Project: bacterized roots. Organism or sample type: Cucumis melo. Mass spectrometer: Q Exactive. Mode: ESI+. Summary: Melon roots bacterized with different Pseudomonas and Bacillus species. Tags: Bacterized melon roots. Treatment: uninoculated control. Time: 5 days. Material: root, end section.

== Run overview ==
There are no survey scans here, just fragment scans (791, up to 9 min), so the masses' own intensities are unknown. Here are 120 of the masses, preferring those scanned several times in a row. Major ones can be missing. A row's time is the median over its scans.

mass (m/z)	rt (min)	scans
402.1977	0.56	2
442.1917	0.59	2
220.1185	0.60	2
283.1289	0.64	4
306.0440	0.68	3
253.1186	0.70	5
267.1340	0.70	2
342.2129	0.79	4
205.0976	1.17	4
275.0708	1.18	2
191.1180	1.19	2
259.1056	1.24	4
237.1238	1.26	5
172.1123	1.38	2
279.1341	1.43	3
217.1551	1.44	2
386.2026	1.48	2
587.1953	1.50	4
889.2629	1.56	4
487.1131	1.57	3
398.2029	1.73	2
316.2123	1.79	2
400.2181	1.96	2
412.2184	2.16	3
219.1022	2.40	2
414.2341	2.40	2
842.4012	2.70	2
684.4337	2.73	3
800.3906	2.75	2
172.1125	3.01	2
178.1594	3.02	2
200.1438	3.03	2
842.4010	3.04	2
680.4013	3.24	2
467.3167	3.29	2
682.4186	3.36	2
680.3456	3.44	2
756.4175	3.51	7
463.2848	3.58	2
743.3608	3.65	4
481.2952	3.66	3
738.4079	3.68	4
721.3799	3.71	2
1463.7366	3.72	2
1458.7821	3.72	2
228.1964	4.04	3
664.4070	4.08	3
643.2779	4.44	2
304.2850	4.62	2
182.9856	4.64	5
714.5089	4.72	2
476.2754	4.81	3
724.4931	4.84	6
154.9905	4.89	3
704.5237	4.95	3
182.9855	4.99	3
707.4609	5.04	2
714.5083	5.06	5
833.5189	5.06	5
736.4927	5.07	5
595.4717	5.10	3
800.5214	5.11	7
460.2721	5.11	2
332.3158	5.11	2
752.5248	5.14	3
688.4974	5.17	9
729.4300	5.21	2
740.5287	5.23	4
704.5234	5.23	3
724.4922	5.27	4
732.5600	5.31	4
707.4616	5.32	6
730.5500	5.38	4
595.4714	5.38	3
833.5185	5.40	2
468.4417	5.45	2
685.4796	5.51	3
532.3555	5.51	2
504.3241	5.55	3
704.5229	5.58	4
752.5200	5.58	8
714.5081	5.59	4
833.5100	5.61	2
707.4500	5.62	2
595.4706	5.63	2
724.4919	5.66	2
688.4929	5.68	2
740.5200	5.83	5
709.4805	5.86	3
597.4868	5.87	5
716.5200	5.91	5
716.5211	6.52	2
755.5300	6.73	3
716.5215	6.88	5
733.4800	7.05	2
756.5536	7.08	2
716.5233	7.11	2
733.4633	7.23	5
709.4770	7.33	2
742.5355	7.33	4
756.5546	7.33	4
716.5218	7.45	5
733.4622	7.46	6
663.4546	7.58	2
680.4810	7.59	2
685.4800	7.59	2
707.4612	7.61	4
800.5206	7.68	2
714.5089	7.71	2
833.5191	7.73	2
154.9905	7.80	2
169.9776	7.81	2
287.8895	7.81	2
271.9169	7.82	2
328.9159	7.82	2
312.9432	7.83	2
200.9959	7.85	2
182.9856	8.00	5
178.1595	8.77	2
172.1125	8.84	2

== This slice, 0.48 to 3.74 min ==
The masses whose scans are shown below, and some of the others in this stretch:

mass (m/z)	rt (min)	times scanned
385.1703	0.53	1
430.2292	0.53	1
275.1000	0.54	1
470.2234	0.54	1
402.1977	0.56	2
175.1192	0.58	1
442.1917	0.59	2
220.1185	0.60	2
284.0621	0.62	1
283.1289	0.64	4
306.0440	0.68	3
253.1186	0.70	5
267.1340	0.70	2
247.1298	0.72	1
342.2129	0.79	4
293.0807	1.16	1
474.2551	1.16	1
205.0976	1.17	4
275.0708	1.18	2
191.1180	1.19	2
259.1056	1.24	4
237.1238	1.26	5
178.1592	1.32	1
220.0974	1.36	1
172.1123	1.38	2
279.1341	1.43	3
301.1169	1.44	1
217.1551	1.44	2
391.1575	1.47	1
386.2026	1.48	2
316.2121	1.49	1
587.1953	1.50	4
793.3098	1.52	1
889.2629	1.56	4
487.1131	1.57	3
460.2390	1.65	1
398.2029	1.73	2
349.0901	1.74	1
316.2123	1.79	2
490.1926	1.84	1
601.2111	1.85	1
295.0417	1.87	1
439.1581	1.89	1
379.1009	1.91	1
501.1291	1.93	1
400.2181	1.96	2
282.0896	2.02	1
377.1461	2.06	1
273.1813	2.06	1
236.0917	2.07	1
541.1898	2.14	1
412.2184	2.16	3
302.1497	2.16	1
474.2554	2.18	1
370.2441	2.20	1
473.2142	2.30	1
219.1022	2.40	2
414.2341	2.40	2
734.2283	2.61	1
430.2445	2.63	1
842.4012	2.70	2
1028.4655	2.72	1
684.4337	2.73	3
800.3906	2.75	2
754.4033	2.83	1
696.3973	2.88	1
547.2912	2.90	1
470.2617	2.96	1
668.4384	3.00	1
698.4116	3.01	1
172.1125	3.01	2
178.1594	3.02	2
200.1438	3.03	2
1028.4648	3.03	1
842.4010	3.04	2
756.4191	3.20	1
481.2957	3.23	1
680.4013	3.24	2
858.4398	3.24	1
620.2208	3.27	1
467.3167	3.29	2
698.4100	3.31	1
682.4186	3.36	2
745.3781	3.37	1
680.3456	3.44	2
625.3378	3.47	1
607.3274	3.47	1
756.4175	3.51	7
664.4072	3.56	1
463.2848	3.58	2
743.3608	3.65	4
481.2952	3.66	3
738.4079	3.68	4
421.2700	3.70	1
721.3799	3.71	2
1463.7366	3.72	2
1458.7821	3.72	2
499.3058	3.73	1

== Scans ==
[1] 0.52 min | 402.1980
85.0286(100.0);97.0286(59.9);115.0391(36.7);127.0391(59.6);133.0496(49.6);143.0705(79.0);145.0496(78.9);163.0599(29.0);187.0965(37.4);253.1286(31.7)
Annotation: C15H32NO11+; most likely C15H28O11 as [M+NH4]+. No structure assigned.
Annotated peaks: 85.0286 = C4H5O2+ | 97.0286 = C5H5O2+ | 115.0391 = C5H7O3+ | 127.0391 = C6H7O3+ | 133.0496 = C5H9O4+ | 143.0705 = C7H11O3+ | 145.0496 = C6H9O4+ | 163.0599 = C6H11O5+ | 187.0965 = C9H15O4+ | 253.1286 = C10H21O7+

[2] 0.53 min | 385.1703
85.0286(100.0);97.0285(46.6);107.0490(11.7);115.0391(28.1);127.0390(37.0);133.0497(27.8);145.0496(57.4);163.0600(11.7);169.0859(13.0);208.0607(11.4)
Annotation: Comes out with scan 1, and together they fit one molecule, C15H28O11, as [M+NH4]+ there and [M+H]+ here. So this ion is probably C15H29O11+.
Annotated peaks: 85.0286 = C4H5O2+ | 97.0285 = C5H5O2+ | 107.0490 = C7H7O+ | 115.0391 = C5H7O3+ | 127.0390 = C6H7O3+ | 133.0497 = C5H9O4+ | 145.0496 = C6H9O4+ | 163.0600 = C6H11O5+ | 169.0859 = C9H13O3+

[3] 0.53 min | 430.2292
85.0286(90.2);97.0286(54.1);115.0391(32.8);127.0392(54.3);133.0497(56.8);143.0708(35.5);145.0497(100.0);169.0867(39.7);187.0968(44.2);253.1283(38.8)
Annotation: C17H36NO11+; most likely C17H32O11 as [M+NH4]+. No structure assigned. Class: Fatty Acyls.
Annotated peaks: 85.0286 = C4H5O2+ | 97.0286 = C5H5O2+ | 115.0391 = C5H7O3+ | 127.0392 = C6H7O3+ | 133.0497 = C5H9O4+ | 143.0708 = C7H11O3+ | 145.0497 = C6H9O4+ | 169.0867 = C9H13O3+ | 187.0968 = C9H15O4+ | 253.1283 = C10H21O7+

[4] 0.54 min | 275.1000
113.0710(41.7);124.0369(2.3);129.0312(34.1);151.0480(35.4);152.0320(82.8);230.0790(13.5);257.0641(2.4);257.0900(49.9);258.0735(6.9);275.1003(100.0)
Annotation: Best ion formula, uncertain: C12H16N2NaO4+.
Annotated peaks: 113.0710 = C5H9N2O+ | 129.0312 = C7H6NaO+ | 151.0480 = C5H8N2NaO2+ | 152.0320 = C5H7NNaO3+ | 230.0790 = C11H13NNaO3+ (CH3NO lost) | 257.0900 = C12H14N2NaO3+ (H2O lost) | 258.0735 = C12H13NNaO4+ (NH3 lost) | 275.1003 = C12H16N2NaO4+ precursor
Ranked candidates for C12H16N2O4 [M+Na]+: 0.21 NC(CCC(=O)NCc1ccccc1O)C(=O)O | 0.10 NC(CCC(=O)NCc1ccc(O)cc1)C(=O)O | 0.69 not listed

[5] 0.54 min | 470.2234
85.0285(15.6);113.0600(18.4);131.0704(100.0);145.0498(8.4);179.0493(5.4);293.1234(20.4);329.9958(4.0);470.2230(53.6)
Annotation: C19H36NO12+; most likely C19H32O12 as [M+NH4]+. No structure assigned.
Annotated peaks: 85.0285 = C4H5O2+ | 113.0600 = C6H9O2+ | 131.0704 = C6H11O3+ | 145.0498 = C6H9O4+ | 179.0493 = C13H7O+ | 293.1234 = C12H21O8+ | 470.2230 = C19H36NO12+ precursor

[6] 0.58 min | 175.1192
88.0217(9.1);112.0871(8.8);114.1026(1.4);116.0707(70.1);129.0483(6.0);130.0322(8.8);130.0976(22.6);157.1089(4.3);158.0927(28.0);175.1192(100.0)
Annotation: Likely Arginine, NC(N)=NCCCC(N)C(=O)O (C6H14N4O2, [M+H]+). Class: Carboxylic acids and derivatives.
Annotated peaks: 112.0871 = C5H10N3+ (CH5NO2 lost) | 116.0707 = C5H10NO2+ (CH5N3 lost) | 130.0976 = C5H12N3O+ (CH3NO lost) | 157.1089 = C6H13N4O+ (H2O lost) | 158.0927 = C6H12N3O2+ (NH3 lost) | 175.1192 = C6H15N4O2+ precursor
Ranked candidates for C6H14N4O2 [M+H]+: 0.72 Arginine, NC(N)=NCCCC(N)C(=O)O | 0.28 not listed

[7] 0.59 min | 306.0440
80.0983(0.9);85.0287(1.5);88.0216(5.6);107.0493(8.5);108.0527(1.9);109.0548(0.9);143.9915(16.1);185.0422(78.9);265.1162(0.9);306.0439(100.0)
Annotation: Likely CN(C)C(=S)SC1OC(CO)C(O)C(O)C1O (C9H17NO5S2, [M+Na]+).
Annotated peaks: 88.0216 = C3H6NS+ | 107.0493 = C7H7O+ | 143.9915 = C3H7NNaS2+ | 306.0439 = C9H17NNaO5S2+ precursor
Ranked candidates for C9H17NO5S2 [M+Na]+: 0.75 CN(C)C(=S)SC1OC(CO)C(O)C(O)C1O | 0.25 not listed

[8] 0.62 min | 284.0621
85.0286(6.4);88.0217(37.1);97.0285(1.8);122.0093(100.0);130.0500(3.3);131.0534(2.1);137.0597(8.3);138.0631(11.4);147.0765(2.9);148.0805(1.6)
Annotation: Appears at about the same time as scan 7, and the two masses fit one molecule, C9H17NO5S2, as [M+Na]+ there and [M+H]+ here. Likely CN(C)C(=S)SC1OC(CO)C(O)C(O)C1O (C9H17NO5S2, [M+H]+). Class: Organooxygen compounds.
Annotated peaks: 85.0286 = C4H5O2+ | 88.0217 = C3H6NS+ | 122.0093 = C3H8NS2+ | 137.0597 = C8H9O2+
Ranked candidates for C9H17NO5S2 [M+H]+: 0.71 CN(C)C(=S)SC1OC(CO)C(O)C(O)C1O | 0.29 not listed

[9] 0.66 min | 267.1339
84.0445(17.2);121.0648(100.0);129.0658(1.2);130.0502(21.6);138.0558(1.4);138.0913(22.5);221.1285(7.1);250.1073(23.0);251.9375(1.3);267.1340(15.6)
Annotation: Likely gamma-glutamyltyramine, NC(CCC(=O)NCCc1ccc(O)cc1)C(=O)O (C13H18N2O4, [M+H]+). Class: Carboxylic acids and derivatives.
Annotated peaks: 84.0445 = C4H6NO+ | 121.0648 = C8H9O+ | 130.0502 = C5H8NO3+ | 138.0913 = C8H12NO+ | 221.1285 = C12H17N2O2+ (CH2O2 lost) | 250.1073 = C13H16NO4+ (NH3 lost) | 267.1340 = C13H19N2O4+ precursor
Ranked candidates for C13H18N2O4 [M+H]+: 0.72 gamma-glutamyltyramine, NC(CCC(=O)NCCc1ccc(O)cc1)C(=O)O | 0.03 NC(=O)CCC(NCCc1ccc(O)cc1)C(=O)O | 0.25 not listed

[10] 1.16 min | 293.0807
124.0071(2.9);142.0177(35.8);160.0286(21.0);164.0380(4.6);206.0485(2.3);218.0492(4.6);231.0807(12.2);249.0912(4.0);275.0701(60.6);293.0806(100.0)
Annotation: Probably not a sample metabolite as such: calcium adduct ion, CaC12H17N2O4+.

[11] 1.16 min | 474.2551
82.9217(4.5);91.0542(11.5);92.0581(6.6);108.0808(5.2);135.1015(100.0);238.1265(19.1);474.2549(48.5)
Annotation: By mass alone: 135.1015 C6H15O3+, 108.0808 C7H10N+, 91.0542 C7H7+.

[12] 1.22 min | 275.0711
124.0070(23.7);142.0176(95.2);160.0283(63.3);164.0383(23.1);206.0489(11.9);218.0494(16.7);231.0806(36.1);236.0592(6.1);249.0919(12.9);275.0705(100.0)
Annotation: Probably not a sample metabolite as such: calcium adduct ion, CaC12H15N2O3+.

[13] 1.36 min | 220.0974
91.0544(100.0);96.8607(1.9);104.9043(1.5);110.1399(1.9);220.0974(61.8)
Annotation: The ion is C12H14NO3+. This scan alone may not settle the call.
Annotated peaks: 91.0544 = C7H7+ | 220.0974 = C12H14NO3+ precursor

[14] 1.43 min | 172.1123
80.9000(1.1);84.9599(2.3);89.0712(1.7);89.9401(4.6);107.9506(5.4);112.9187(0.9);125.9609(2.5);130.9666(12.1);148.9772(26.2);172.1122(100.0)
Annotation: Reads as inorganic or metal-containing ion.

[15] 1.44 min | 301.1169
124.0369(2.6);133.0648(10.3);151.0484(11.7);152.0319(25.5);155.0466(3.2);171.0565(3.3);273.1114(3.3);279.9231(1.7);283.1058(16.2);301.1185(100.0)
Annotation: Mass differences fit H2O to 283.1058. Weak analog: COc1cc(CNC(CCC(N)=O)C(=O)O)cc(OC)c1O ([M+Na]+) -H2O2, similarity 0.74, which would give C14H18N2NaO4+.

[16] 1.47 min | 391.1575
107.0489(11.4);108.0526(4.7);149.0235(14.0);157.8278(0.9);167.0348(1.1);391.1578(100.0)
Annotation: C15H28NaO10+; most likely C15H28O10 as [M+Na]+. No structure assigned. This ion alone may not settle the call.
Annotated peaks: 107.0489 = C7H7O+ | 149.0235 = C8H5O3+ | 167.0348 = C8H7O4+ | 391.1578 = C15H28NaO10+ precursor

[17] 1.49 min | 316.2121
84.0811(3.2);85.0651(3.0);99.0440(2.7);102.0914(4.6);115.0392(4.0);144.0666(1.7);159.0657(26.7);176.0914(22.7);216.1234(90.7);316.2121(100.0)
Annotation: [M+H]+ of C16H29NO5; best candidate, uncertain: COC(=O)CCC(=O)OCCN1C(C)(C)CC(O)CC1(C)C.
Annotated peaks: 102.0914 = C5H12NO+ | 115.0392 = C5H7O3+ | 159.0657 = C7H11O4+ | 176.0914 = C7H14NO4+ | 216.1234 = C10H18NO4+ | 316.2121 = C16H30NO5+ precursor
Ranked candidates for C16H29NO5 [M+H]+: 0.66 COC(=O)CCC(=O)OCCN1C(C)(C)CC(O)CC1(C)C | 0.06 C=C(CC(=O)OC)OOCCN1C(C)(C)CC(O)CC1(C)C | 0.03 COC(=O)CCC(=O)OCCN1C(C)(C)CCC(O)C1(C)C | 0.25 not listed

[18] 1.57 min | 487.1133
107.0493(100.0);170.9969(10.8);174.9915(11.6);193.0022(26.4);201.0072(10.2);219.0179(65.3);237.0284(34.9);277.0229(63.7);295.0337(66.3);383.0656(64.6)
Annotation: By mass alone: 107.0493 C7H7O+.

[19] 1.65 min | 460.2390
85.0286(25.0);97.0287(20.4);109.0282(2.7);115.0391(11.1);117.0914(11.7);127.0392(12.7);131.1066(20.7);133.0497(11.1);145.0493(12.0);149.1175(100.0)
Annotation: C18H38NO12+; most likely C18H34O12 as [M+NH4]+. No structure assigned.
Annotated peaks: 85.0286 = C4H5O2+ | 97.0287 = C5H5O2+ | 115.0391 = C5H7O3+ | 117.0914 = C6H13O2+ | 127.0392 = C6H7O3+ | 131.1066 = C7H15O2+ | 133.0497 = C5H9O4+ | 145.0493 = C6H9O4+ | 149.1175 = C7H17O3+

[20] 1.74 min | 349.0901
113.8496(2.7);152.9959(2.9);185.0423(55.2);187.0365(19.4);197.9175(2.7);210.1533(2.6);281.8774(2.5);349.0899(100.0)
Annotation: C15H18NaO8+; most likely C15H18O8 as [M+Na]+. No structure assigned.
Annotated peaks: 185.0423 = C6H10NaO5+ | 187.0365 = C9H8NaO3+ | 349.0899 = C15H18NaO8+ precursor
Ranked candidates for C15H18O8 [M+Na]+: 0.04 O=C(C=Cc1ccccc1O)OC1OC(CO)C(O)C(O)C1O | 0.03 O=C(O)C=Cc1ccccc1OC1OC(CO)C(O)C(O)C1O | 0.03 Coumaroyl Hexoside, O=C(C=Cc1ccc(O)cc1)OC1OC(CO)C(O)C(O)C1O | 0.90 not listed

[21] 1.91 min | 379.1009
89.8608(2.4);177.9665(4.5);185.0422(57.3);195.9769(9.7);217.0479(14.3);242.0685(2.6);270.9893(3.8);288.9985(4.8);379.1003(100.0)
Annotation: C16H20NaO9+; most likely C16H20O9 as [M+Na]+. No structure assigned.
Annotated peaks: 185.0422 = C6H10NaO5+ | 217.0479 = C10H10NaO4+ | 379.1003 = C16H20NaO9+ precursor
Ranked candidates for C16H20O9 [M+Na]+: 0.13 Feruloyl Hexoside, COc1cc(C=CC(=O)OC2OC(CO)C(O)C(O)C2O)ccc1O | 0.09 COc1cc(C=CC(=O)O)ccc1OC1OC(CO)C(O)C(O)C1O | 0.04 COc1ccc(C=CC(=O)OC2OC(CO)C(O)C(O)C2O)cc1O | 0.04 COc1ccc(C=CC(=O)O)cc1OC1OC(CO)C(O)C(O)C1O | 0.70 not listed

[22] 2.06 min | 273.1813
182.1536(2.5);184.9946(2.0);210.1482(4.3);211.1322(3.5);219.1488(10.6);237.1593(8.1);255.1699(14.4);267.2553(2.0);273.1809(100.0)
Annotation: The ion is C13H25N2O4+.
Annotated peaks: 182.1536 = C11H20NO+ (C2H5NO3 lost) | 210.1482 = C12H20NO2+ (CH5NO2 lost) | 211.1322 = C12H19O3+ (CH6N2O lost) | 219.1488 = C13H19N2O+ (3 H2O lost) | 237.1593 = C13H21N2O2+ (2 H2O lost) | 255.1699 = C13H23N2O3+ (H2O lost) | 273.1809 = C13H25N2O4+ precursor

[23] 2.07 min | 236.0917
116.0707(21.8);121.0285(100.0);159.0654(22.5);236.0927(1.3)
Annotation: C12H14NO4+; most likely C12H13NO4 as [M+H]+. No structure assigned.
Annotated peaks: 116.0707 = C5H10NO2+ | 121.0285 = C7H5O2+ | 159.0654 = C7H11O4+ (C5H3N lost) | 236.0927 = C12H14NO4+ precursor

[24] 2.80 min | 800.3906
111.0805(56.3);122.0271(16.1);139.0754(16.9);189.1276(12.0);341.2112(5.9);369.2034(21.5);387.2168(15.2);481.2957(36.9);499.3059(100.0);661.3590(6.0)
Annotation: C39H62NO14S+; most likely C39H61NO14S as [M+H]+. No structure assigned. Class: Steroids and steroid derivatives.
Annotated peaks: 111.0805 = C7H11O+ | 122.0271 = C3H8NO2S+ | 139.0754 = C8H11O2+ | 189.1276 = C13H17O+ | 341.2112 = C22H29O3+ | 387.2168 = C23H31O5+ | 481.2957 = C30H41O5+ | 499.3059 = C30H43O6+ | 661.3590 = C36H53O11+
Ranked candidates for C39H61NO14S [M+H]+: 0.14 CC1(C)C(=O)C(OC2OC(CO)C(O)C(O)C2O)CC2C1=CCC1C2(C)C(=O)CC2(C)C(C(C)(O)C(=O)CC(SCC(N)C(=O)O)C(C)(C)O)C(O)CC12C (in silico) | 0.86 not listed

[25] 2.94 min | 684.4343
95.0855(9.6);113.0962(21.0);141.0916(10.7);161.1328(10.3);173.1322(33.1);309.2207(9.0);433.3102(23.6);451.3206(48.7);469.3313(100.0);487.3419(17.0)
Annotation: C36H62NO11+; most likely C36H58O11 as [M+NH4]+. No structure assigned. Some main peaks are unassigned, so the spectrum may be mixed.

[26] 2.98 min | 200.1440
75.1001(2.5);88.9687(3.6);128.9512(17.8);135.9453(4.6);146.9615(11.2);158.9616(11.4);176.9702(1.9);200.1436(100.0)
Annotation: Reads as inorganic or metal-containing ion.

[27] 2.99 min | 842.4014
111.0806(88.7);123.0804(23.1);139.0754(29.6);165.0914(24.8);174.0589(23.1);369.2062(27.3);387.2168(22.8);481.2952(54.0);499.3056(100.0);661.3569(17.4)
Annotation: Best ion formula, uncertain: C41H64NO15S+.
Annotated peaks: 111.0806 = C7H11O+ | 123.0804 = C8H11O+ | 139.0754 = C8H11O2+ | 165.0914 = C10H13O2+ | 174.0589 = C7H12NO2S+ | 369.2062 = C23H29O4+ | 387.2168 = C23H31O5+ | 481.2952 = C30H41O5+ | 499.3056 = C30H43O6+

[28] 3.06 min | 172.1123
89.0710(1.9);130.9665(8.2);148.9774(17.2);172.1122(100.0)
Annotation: Reads as inorganic or metal-containing ion. This scan alone may not settle the call.

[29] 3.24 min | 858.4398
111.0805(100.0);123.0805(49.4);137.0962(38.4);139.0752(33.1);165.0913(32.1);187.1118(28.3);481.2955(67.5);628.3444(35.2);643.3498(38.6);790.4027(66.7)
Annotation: By mass alone: 165.0913 C10H13O2+, 137.0962 C9H13O+, 123.0805 C8H11O+, 111.0805 C7H11O+.

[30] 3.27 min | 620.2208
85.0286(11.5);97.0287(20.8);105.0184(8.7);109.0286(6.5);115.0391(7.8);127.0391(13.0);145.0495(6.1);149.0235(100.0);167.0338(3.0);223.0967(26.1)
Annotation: Best ion formula, uncertain: C26H38NO16+.
Annotated peaks: 85.0286 = C4H5O2+ | 97.0287 = C5H5O2+ | 105.0184 = C3H5O4+ | 109.0286 = C6H5O2+ | 115.0391 = C5H7O3+ | 127.0391 = C6H7O3+ | 145.0495 = C6H9O4+ | 149.0235 = C8H5O3+ | 223.0967 = C12H15O4+

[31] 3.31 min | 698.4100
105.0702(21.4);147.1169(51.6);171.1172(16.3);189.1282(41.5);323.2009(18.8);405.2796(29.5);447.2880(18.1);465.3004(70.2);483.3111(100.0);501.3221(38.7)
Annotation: The ion is C36H60NO12+.

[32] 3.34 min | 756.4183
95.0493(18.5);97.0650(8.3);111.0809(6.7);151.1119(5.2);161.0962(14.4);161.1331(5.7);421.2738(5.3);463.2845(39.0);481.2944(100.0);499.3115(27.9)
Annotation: C38H62NO14+; most likely C38H58O14 as [M+NH4]+. No structure assigned. Some main peaks are unassigned, so the spectrum may be mixed.

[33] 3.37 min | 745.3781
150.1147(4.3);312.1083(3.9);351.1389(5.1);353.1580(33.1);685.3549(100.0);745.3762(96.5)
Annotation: [M+Na]+ of C38H58O13; a weak lead is CC(=O)OC(C)(C)C=CC(=O)C(C)(O)C1C(O)CC2(C)C3CC=C4C(CC(OC5OC(CO)C(O)C(O)C5O)C(O)C4(C)C)C3(C)C(=O)CC12C or something close to it. Class: Steroids and steroid derivatives.
Annotated peaks: 351.1389 = C25H19O2+ | 353.1580 = C16H26NaO7+ | 685.3549 = C36H54NaO11+ (C2H4O2 lost) | 745.3762 = C38H58NaO13+ precursor
Ranked candidates for C38H58O13 [M+Na]+: 0.37 CC(=O)OC(C)(C)C=CC(=O)C(C)(O)C1C(O)CC2(C)C3CC=C4C(CC(OC5OC(CO)C(O)C(O)C5O)C(O)C4(C)C)C3(C)C(=O)CC12C | 0.04 CC(=O)OC(C)(C)C=CC(=O)C(C)(O)C1C(O)CC2(C)C3CC=C4C(CC(O)C(OC5OC(CO)C(O)C(O)C5O)C4(C)C)C3(C)C(=O)CC12C (in silico) | 0.59 not listed

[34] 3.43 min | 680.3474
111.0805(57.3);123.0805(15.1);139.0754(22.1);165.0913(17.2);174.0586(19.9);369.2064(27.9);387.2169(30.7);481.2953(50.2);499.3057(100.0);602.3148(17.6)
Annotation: Best ion formula, uncertain: C35H54NO10S+. This ion alone may not settle the call.
Annotated peaks: 111.0805 = C7H11O+ | 123.0805 = C8H11O+ | 139.0754 = C8H11O2+ | 165.0913 = C10H13O2+ | 174.0586 = C7H12NO2S+ | 369.2064 = C23H29O4+ | 387.2169 = C23H31O5+ | 481.2953 = C30H41O5+ | 499.3057 = C30H43O6+ | 602.3148 = C33H48NO7S+ (C2H6O3 lost)

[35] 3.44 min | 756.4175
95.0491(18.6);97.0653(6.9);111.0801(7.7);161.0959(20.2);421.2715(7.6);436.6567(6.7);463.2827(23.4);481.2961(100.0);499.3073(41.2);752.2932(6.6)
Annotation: C38H62NO14+; most likely C38H58O14 as [M+NH4]+. No structure assigned.

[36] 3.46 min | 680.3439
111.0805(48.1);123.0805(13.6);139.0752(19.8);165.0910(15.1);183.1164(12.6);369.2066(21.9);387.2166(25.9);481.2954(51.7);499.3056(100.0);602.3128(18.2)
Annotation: Ranked ion formulas (unconfirmed): C38H50NO10+, score 0.55. Under C38H50NO10+: assigned ions: 602.3128 C36H44NO7+, 499.3056 C30H43O6+, 481.2954 C30H41O5+, 387.2166 C23H31O5+, 369.2066 C23H29O4+, 183.1164 C14H15+, 165.0910 C10H13O2+, 139.0752 C8H11O2+, 123.0805 C8H11O+, 111.0805 C7H11O+.

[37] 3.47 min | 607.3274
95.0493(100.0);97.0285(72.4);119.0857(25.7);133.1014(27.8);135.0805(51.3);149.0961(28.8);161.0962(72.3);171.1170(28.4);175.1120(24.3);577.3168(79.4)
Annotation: Best ion formula, uncertain: C36H47O8+. This ion alone may not settle the call.
Annotated peaks: 95.0493 = C6H7O+ | 97.0285 = C5H5O2+ | 119.0857 = C9H11+ | 133.1014 = C10H13+ | 135.0805 = C9H11O+ | 149.0961 = C10H13O+ | 161.0962 = C11H13O+ | 171.1170 = C13H15+ | 175.1120 = C12H15O+ | 577.3168 = C35H45O7+ (CH2O lost)

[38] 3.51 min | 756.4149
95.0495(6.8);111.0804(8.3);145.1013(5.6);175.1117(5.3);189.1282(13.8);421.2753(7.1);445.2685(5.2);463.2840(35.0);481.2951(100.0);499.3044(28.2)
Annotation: C38H62NO14+; most likely C38H58O14 as [M+NH4]+. No structure assigned. Some main peaks are unassigned, so the spectrum may be mixed.

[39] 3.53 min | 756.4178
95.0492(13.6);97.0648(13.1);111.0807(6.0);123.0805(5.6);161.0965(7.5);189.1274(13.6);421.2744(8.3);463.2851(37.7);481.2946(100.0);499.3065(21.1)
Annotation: Best ion formula, uncertain: C38H62NO14+. Some main peaks are unassigned, so the spectrum may be mixed.

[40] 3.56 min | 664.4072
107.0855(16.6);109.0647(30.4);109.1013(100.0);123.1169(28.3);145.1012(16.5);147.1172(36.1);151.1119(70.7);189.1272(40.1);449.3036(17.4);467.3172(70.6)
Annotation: C36H58NO10+; most likely C36H54O10 as [M+NH4]+. No structure assigned.
Annotated peaks: 107.0855 = C8H11+ | 109.0647 = C7H9O+ | 109.1013 = C8H13+ | 123.1169 = C9H15+ | 145.1012 = C11H13+ | 147.1172 = C11H15+ | 151.1119 = C10H15O+ | 189.1272 = C13H17O+ | 467.3172 = C30H43O4+

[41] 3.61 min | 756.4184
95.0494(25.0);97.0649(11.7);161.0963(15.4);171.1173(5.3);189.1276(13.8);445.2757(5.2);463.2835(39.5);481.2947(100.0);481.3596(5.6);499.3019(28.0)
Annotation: C38H62NO14+; most likely C38H58O14 as [M+NH4]+. No structure assigned.

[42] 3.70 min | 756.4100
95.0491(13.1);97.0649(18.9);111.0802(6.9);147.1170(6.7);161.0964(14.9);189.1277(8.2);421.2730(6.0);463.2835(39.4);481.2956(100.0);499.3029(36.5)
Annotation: By mass alone: 147.1170 C11H15+, 111.0802 C7H11O+, 97.0649 C6H9O+, 95.0491 C6H7O+. Ranked ion formulas (unconfirmed): C43H59NNaO9+, score 0.12.

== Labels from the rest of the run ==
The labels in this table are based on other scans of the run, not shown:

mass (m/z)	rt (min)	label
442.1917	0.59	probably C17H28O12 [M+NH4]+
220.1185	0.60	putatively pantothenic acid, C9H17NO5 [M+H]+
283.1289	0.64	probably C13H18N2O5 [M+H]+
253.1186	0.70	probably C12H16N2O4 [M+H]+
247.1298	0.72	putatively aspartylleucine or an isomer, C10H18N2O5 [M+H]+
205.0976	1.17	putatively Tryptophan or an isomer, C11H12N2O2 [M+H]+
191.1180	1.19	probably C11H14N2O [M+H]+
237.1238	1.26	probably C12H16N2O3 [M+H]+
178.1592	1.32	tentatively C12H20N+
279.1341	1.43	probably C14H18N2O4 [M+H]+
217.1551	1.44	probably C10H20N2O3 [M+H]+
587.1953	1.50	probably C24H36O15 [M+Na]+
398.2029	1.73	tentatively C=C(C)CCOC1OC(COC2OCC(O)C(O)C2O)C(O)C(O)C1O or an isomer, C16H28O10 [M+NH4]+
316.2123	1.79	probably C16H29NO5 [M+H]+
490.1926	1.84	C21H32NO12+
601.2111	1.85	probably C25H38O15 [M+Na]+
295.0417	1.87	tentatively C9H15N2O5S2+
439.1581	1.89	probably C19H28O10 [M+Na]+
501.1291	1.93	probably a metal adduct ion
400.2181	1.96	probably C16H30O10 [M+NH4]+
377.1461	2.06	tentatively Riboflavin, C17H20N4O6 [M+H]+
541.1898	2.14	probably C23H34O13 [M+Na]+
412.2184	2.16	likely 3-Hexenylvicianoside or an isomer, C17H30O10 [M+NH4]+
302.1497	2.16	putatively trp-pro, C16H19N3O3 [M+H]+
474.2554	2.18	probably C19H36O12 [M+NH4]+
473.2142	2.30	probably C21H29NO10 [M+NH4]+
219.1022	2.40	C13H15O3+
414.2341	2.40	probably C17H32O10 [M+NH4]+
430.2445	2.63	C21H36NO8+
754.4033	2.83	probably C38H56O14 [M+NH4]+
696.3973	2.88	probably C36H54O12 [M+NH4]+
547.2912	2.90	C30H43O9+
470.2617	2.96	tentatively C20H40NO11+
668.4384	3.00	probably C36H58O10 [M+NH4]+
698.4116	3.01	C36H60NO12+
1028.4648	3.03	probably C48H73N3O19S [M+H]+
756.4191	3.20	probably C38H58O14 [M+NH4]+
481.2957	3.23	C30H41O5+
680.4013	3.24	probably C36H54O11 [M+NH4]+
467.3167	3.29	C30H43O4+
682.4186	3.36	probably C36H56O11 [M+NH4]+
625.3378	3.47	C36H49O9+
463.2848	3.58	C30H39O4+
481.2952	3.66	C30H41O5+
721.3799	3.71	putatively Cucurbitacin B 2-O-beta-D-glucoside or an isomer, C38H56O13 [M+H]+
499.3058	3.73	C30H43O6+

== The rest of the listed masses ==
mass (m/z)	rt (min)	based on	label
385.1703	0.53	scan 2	probably C15H28O11 [M+H]+
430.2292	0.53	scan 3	probably C17H32O11 [M+NH4]+
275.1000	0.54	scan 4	tentatively C12H16N2NaO4+
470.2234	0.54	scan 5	probably C19H32O12 [M+NH4]+
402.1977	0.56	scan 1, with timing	probably [M+NH4]+ of the molecule that gives 385.1703 (C15H28O11)
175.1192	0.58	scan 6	likely Arginine, C6H14N4O2 [M+H]+
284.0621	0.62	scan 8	likely CN(C)C(=S)SC1OC(CO)C(O)C(O)C1O, C9H17NO5S2 [M+H]+
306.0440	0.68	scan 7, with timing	probably [M+Na]+ of the molecule that gives 284.0621 (likely CN(C)C(=S)SC1OC(CO)C(O)C(O)C1O)
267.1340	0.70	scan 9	likely gamma-glutamyltyramine, C13H18N2O4 [M+H]+
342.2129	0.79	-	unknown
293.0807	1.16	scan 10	probably a calcium adduct ion
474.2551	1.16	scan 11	unknown
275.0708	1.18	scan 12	probably a calcium adduct ion
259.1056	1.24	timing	probably [M+Na]+ of the molecule that gives 237.1238 (C12H16N2O3)
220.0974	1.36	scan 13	probably C12H14NO3+
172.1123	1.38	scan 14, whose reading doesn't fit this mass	unknown
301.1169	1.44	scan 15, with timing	probably [M+Na]+ of the molecule that gives 279.1341 (C14H18N2O4)
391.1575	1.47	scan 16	probably C15H28O10 [M+Na]+
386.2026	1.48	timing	probably [M+NH4]+ of the molecule that gives 391.1575 (C15H28O10)
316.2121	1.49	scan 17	tentatively COC(=O)CCC(=O)OCCN1C(C)(C)CC(O)CC1(C)C, C16H29NO5 [M+H]+, usually a lab contaminant
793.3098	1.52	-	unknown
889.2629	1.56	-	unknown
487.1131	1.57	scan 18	unknown
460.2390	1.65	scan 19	probably C18H34O12 [M+NH4]+
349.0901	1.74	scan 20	probably C15H18O8 [M+Na]+
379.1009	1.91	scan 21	probably C16H20O9 [M+Na]+
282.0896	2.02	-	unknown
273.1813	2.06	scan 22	C13H25N2O4+
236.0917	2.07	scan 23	probably C12H13NO4 [M+H]+
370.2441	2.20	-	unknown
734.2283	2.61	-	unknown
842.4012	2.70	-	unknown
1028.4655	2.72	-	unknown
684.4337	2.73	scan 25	probably C36H58O11 [M+NH4]+ (the spectrum may be mixed)
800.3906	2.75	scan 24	probably C39H61NO14S [M+H]+
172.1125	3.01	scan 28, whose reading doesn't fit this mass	unknown
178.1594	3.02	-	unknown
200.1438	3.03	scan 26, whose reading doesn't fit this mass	unknown
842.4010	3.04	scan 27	tentatively C41H64NO15S+
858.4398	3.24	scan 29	unknown
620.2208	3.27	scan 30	tentatively C26H38NO16+
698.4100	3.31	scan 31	probably C36H60NO12+
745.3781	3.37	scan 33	tentatively CC(=O)OC(C)(C)C=CC(=O)C(C)(O)C1C(O)CC2(C)C3CC=C4C(CC(OC5OC(CO)C(O)C(O)C5O)C(O)C4(C)C)C3(C)C(=O)CC12C or an isomer, C38H58O13 [M+Na]+
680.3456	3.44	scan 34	tentatively C35H54NO10S+
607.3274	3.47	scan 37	tentatively C36H47O8+
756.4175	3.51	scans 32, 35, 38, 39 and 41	probably C38H58O14 [M+NH4]+ (the spectrum may be mixed)
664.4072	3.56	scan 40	probably C36H54O10 [M+NH4]+
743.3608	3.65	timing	probably [M+Na]+ of the molecule that gives 721.3799 (putatively Cucurbitacin B 2-O-beta-D-glucoside or an isomer)
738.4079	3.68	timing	probably [M+NH4]+ of the molecule that gives 721.3799 (putatively Cucurbitacin B 2-O-beta-D-glucoside or an isomer)
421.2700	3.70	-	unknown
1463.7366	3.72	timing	probably [2M+Na]+ of the molecule that gives 721.3799 (putatively Cucurbitacin B 2-O-beta-D-glucoside or an isomer)
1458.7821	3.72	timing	probably [2M+NH4]+ of the molecule that gives 721.3799 (putatively Cucurbitacin B 2-O-beta-D-glucoside or an isomer)

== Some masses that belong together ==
- At 0.53 min, 2 masses probably come from one molecule, C15H28O11: 385.1703 [M+H]+ and 402.1977 [M+NH4]+.
- At 0.62 min, 2 masses probably come from one molecule, likely CN(C)C(=S)SC1OC(CO)C(O)C(O)C1O (C9H17NO5S2): 284.0621 [M+H]+ and 306.0440 [M+Na]+.
- At 1.26 min, 2 masses probably come from one molecule, C12H16N2O3: 237.1238 [M+H]+ and 259.1056 [M+Na]+.
- At 1.43 min, 2 masses probably come from one molecule, C14H18N2O4: 279.1341 [M+H]+ and 301.1169 [M+Na]+.
- At 1.47 min, 2 masses probably come from one molecule, C15H28O10: 391.1575 [M+Na]+ and 386.2026 [M+NH4]+.
- At 3.71 min, 5 masses probably come from one molecule, putatively Cucurbitacin B 2-O-beta-D-glucoside or an isomer (C38H56O13): 721.3799 [M+H]+, 743.3608 [M+Na]+, 738.4079 [M+NH4]+, 1463.7366 [2M+Na]+ and 1458.7821 [2M+NH4]+.